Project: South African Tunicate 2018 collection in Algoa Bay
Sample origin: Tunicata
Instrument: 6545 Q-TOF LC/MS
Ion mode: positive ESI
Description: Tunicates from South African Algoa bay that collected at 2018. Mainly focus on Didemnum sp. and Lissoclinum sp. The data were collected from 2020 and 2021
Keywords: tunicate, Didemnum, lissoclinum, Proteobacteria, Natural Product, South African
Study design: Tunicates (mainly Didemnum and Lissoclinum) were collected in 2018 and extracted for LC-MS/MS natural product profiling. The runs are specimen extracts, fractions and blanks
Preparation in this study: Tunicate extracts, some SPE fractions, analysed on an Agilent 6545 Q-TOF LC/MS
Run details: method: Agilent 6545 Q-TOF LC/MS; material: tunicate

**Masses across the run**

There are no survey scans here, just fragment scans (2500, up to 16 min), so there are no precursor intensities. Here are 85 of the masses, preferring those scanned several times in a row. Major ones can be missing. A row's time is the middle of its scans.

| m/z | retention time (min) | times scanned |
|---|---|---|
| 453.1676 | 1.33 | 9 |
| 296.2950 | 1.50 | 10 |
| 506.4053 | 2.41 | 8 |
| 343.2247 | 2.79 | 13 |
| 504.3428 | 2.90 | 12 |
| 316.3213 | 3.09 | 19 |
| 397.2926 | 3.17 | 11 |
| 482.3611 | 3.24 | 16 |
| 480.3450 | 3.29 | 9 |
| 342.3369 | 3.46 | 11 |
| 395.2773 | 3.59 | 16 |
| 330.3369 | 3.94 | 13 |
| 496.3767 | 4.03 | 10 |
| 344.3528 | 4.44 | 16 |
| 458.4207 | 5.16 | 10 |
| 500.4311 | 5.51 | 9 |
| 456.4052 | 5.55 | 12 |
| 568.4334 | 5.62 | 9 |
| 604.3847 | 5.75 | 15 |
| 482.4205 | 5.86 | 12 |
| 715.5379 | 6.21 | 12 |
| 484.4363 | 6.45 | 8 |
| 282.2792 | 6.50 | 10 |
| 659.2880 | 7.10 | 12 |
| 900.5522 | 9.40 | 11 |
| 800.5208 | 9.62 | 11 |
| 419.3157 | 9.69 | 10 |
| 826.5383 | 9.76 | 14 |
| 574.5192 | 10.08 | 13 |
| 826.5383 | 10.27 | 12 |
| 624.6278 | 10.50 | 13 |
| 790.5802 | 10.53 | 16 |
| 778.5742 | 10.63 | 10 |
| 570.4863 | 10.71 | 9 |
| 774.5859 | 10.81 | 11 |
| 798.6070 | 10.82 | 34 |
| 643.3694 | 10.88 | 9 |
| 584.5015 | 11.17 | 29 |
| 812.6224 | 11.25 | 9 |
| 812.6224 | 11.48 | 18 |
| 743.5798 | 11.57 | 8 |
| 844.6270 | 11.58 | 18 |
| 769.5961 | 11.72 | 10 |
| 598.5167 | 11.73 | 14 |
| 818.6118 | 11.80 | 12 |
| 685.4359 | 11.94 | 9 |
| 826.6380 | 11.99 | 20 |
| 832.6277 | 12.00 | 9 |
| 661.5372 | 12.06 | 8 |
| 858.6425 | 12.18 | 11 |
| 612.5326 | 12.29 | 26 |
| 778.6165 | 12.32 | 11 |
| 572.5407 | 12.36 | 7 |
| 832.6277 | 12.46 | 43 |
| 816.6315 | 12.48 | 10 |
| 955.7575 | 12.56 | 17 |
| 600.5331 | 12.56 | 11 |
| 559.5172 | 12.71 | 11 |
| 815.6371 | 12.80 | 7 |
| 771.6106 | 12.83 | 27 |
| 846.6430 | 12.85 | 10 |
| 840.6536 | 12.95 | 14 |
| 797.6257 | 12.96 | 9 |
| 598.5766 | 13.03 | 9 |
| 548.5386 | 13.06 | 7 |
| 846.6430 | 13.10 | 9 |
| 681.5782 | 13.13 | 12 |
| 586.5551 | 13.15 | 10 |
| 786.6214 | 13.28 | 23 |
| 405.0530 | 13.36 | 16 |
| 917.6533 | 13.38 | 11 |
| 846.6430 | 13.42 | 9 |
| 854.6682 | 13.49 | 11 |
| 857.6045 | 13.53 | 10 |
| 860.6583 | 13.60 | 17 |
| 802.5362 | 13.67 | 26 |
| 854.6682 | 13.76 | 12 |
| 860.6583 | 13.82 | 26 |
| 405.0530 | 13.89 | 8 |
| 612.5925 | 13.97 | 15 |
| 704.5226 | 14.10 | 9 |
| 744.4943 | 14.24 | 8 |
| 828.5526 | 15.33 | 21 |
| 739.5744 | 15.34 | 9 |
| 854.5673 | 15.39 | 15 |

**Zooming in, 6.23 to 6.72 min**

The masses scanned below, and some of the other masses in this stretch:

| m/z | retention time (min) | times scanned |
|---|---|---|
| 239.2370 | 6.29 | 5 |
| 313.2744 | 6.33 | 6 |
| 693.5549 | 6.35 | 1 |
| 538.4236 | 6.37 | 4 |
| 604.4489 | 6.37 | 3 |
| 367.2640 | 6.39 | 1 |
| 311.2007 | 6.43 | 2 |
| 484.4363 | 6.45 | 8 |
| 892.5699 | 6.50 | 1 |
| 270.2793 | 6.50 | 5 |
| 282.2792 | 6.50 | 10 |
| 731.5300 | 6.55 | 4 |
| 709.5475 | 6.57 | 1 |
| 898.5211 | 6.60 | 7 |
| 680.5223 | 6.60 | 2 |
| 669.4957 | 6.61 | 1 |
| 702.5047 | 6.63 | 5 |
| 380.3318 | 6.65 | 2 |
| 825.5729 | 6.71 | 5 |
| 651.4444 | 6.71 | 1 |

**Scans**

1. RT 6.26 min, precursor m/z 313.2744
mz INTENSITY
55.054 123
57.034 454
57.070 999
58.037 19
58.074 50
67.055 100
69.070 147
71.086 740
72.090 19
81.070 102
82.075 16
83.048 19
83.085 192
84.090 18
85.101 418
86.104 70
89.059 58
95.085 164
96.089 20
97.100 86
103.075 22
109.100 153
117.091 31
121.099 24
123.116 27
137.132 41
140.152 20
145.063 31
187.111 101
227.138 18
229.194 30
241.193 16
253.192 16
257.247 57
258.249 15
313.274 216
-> Lipid MG 16:0 (C19H38O4, [M+H-H2O]+); chains and positions are not fixed. Confidence 0.90.
Peak assignments: m/z 313.274 precursor; m/z 257.247 C16H33O2+ loss of C3H4O; m/z 137.132 C10H17+; m/z 109.100 C8H13+; m/z 97.100 C7H13+; m/z 95.085 C7H11+; m/z 85.101 C6H13+; m/z 83.085 C6H11+; m/z 81.070 C6H9+; m/z 71.086 C5H11+; m/z 69.070 C5H9+; m/z 67.055 C5H7+; m/z 57.070 C4H9+; m/z 57.034 C3H5O+; m/z 55.054 C4H7+

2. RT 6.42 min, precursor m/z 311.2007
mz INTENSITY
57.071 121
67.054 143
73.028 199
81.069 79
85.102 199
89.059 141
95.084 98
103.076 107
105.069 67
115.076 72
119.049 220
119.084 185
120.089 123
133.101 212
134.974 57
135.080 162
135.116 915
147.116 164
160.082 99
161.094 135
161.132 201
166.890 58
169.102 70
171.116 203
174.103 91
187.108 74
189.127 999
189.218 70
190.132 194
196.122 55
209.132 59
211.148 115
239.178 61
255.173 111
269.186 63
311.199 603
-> C21H27O2+; most likely C21H26O2 as [M+H]+. No structure assigned. Confidence 0.91.
Peak assignments: m/z 311.199 precursor; m/z 255.173 C18H23O+ loss of C3H4O; m/z 211.148 C16H19+; m/z 209.132 C16H17+; m/z 189.127 C13H17O+; m/z 171.116 C13H15+; m/z 161.132 C12H17+; m/z 147.116 C11H15+; m/z 135.116 C10H15+; m/z 135.080 C9H11O+; m/z 133.101 C10H13+; m/z 119.049 C8H7O+; m/z 105.069 C8H9+; m/z 103.076 C5H11O2+; m/z 85.102 C6H13+; m/z 73.028 C3H5O2+; m/z 67.054 C5H7+; m/z 57.071 C4H9+

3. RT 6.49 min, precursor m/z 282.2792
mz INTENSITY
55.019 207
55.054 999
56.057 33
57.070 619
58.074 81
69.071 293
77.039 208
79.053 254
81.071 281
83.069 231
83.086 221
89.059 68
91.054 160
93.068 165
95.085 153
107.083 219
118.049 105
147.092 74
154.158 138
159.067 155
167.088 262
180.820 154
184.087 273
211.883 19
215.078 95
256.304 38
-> Ion formula C18H36NO+; adduct and structure open. This scan alone may not settle the call. Confidence 0.97.
Peak assignments: m/z 95.085 C7H11+; m/z 91.054 C7H7+; m/z 83.086 C6H11+; m/z 79.053 C6H7+; m/z 77.039 C6H5+; m/z 57.070 C4H9+; m/z 55.054 C4H7+

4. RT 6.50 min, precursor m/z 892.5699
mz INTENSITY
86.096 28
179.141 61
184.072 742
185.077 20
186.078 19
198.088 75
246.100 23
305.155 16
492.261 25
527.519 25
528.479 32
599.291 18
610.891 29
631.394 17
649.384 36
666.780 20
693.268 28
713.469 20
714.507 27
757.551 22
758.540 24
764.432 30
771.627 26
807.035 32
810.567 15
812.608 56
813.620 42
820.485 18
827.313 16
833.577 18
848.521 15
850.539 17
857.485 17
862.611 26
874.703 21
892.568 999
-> Best ion formula, uncertain: C49H83NO11P+. Confidence 0.59.
Peak assignments: m/z 892.568 precursor; m/z 649.384 C36H58O8P+; m/z 528.479 C35H62NO2+; m/z 198.088 C6H17NO4P+

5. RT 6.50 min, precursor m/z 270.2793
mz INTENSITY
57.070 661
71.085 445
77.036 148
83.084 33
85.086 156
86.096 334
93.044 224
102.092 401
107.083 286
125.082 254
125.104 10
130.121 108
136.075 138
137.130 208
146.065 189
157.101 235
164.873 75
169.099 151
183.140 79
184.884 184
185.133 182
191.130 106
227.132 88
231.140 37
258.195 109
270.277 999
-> C17H36NO+; most likely C17H35NO as [M+H]+. No structure assigned.

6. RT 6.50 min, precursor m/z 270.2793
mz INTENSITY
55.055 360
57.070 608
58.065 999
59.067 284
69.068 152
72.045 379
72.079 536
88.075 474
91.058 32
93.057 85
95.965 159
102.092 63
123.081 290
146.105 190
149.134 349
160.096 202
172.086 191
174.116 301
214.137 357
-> C17H36NO+; most likely C17H35NO as [M+H]+. No structure assigned.

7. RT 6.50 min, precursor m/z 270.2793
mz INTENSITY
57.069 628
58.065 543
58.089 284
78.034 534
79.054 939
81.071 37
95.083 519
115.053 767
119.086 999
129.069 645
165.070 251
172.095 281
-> Best ion formula, uncertain: C17H36NO+.

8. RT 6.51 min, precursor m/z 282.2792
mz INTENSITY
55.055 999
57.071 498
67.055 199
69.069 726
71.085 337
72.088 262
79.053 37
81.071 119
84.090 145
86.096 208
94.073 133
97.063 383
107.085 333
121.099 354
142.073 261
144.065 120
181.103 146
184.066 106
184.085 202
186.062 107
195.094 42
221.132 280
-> Ion formula C18H36NO+; adduct and structure open.

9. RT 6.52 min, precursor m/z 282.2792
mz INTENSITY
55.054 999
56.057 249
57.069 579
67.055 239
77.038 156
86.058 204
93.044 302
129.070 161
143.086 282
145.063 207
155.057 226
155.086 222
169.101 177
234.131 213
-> Ion formula C18H36NO+; adduct and structure open.

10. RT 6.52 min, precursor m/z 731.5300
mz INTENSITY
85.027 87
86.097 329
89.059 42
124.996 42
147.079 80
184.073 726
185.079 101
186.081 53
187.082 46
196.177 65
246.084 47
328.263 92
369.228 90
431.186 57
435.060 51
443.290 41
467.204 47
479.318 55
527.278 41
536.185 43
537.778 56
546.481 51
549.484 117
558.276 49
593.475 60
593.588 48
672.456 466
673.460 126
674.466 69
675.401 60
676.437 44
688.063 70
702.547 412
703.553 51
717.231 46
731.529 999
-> Best ion formula, uncertain: C37H77N2NaO8P+. This ion alone may not settle the call. Confidence 0.73.
Peak assignments: m/z 731.529 precursor; m/z 672.456 C34H68NNaO8P+ loss of C3H9N; m/z 86.097 C5H12N+

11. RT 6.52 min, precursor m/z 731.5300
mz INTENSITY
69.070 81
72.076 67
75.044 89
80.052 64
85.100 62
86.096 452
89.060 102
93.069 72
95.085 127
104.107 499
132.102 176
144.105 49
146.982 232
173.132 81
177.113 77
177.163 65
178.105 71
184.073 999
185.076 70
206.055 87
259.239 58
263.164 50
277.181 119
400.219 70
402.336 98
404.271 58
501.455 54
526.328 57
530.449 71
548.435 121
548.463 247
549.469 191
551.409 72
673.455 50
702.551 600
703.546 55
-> Best ion formula, uncertain: C37H77N2NaO8P+. This ion alone may not settle the call. Confidence 0.73.
Peak assignments: m/z 673.455 C33H67N2NaO8P+ loss of C4H10; m/z 548.463 C32H63NNaO4+; m/z 206.055 C5H14NNaO4P+; m/z 177.163 C13H21+; m/z 173.132 C13H17+; m/z 146.982 C2H5NaO4P+; m/z 132.102 C6H14NO2+; m/z 104.107 C5H14NO+; m/z 95.085 C7H11+; m/z 93.069 C7H9+; m/z 86.096 C5H12N+; m/z 85.100 C6H13+; m/z 75.044 C3H7O2+; m/z 69.070 C5H9+

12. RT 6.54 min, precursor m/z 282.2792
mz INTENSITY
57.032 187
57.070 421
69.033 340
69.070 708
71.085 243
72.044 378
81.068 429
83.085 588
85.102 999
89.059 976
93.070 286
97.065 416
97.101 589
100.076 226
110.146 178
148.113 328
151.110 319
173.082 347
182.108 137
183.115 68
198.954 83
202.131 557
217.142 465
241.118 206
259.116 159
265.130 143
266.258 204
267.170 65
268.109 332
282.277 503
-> Best ion formula, uncertain: C18H36NO+.

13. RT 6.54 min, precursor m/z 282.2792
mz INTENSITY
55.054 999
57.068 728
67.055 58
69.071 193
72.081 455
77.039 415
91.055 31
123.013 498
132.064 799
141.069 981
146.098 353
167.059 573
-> Ion formula C18H36NO+; adduct and structure open.

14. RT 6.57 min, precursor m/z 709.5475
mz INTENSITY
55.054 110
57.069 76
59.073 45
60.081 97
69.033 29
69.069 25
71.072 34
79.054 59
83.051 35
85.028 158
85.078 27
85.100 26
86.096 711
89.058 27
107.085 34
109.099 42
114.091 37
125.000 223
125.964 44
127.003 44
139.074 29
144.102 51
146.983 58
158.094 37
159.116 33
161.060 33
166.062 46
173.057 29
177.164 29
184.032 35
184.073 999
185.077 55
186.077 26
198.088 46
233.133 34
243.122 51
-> Likely the lipid PC 29:0 (C37H74NO8P, [M+NH4]+). Confidence 0.72.
Peak assignments: m/z 243.122 C12H19O5+; m/z 198.088 C6H17NO4P+; m/z 166.062 C5H13NO3P+; m/z 144.102 C7H14NO2+; m/z 125.000 C2H6O4P+; m/z 86.096 C5H12N+; m/z 85.028 C4H5O2+; m/z 79.054 C6H7+; m/z 60.081 C3H10N+; m/z 57.069 C4H9+; m/z 55.054 C4H7+

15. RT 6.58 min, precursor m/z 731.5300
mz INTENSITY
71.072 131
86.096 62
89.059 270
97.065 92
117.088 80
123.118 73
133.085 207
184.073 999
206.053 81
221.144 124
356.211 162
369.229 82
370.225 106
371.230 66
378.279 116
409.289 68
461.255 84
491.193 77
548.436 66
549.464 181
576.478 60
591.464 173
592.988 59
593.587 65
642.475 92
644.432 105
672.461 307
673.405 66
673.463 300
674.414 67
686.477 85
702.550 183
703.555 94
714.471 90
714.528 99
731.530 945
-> Best ion formula, uncertain: C37H77N2NaO8P+. This ion alone may not settle the call. Confidence 0.74.
Peak assignments: m/z 731.530 precursor; m/z 97.065 C6H9O+; m/z 86.096 C5H12N+

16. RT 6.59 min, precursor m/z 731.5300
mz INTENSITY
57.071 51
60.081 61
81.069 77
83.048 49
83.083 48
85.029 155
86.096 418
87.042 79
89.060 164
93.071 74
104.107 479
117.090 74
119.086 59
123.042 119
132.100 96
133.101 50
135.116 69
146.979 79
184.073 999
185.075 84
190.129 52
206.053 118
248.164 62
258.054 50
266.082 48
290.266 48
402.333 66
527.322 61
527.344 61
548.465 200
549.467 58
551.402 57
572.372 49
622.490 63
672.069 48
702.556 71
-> Best ion formula, uncertain: C37H77N2NaO8P+. This ion alone may not settle the call. Confidence 0.74.
Peak assignments: m/z 248.164 C15H22NO2+; m/z 133.101 C10H13+; m/z 123.042 C5H8NaO2+; m/z 119.086 C9H11+; m/z 104.107 C5H14NO+; m/z 86.096 C5H12N+; m/z 85.029 C4H5O2+; m/z 83.048 C5H7O+; m/z 81.069 C6H9+; m/z 60.081 C3H10N+; m/z 57.071 C4H9+

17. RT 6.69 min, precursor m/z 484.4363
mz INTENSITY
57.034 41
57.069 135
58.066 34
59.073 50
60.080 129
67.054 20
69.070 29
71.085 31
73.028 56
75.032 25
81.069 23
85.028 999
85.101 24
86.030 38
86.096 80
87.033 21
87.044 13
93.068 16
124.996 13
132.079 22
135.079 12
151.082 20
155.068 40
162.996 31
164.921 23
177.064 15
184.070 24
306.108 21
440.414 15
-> Ion formula C29H58NO4+; adduct and structure open. Confidence 1.00. Likely class: Fatty Acyls.
Peak assignments: m/z 86.096 C5H12N+; m/z 85.028 C4H5O2+; m/z 73.028 C3H5O2+; m/z 60.080 C3H10N+; m/z 57.069 C4H9+; m/z 57.034 C3H5O+

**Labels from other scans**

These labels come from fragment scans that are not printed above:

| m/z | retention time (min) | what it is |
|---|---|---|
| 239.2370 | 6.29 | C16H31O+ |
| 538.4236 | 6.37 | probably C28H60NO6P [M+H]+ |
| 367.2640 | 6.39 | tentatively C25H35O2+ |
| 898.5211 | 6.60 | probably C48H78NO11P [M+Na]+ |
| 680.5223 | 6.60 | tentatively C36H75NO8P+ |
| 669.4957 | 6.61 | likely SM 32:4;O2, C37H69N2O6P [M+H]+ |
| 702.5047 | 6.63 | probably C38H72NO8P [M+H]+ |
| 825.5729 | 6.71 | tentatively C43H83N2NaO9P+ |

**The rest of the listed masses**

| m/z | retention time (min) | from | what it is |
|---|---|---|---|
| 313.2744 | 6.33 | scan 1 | MG 16:0, C19H38O4 [M+H-H2O]+ |
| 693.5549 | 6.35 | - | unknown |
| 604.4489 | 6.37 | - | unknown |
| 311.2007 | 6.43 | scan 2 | probably C21H26O2 [M+H]+ |
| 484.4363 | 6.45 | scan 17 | C29H58NO4+ |
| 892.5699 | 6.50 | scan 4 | tentatively C49H83NO11P+ |
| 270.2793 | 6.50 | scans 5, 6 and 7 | probably C17H35NO [M+H]+ |
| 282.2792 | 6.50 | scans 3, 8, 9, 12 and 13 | probably C18H36NO+ |
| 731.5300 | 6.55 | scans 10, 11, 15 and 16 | tentatively C37H77N2NaO8P+ |
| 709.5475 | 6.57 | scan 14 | likely PC 29:0, C37H74NO8P [M+NH4]+ |
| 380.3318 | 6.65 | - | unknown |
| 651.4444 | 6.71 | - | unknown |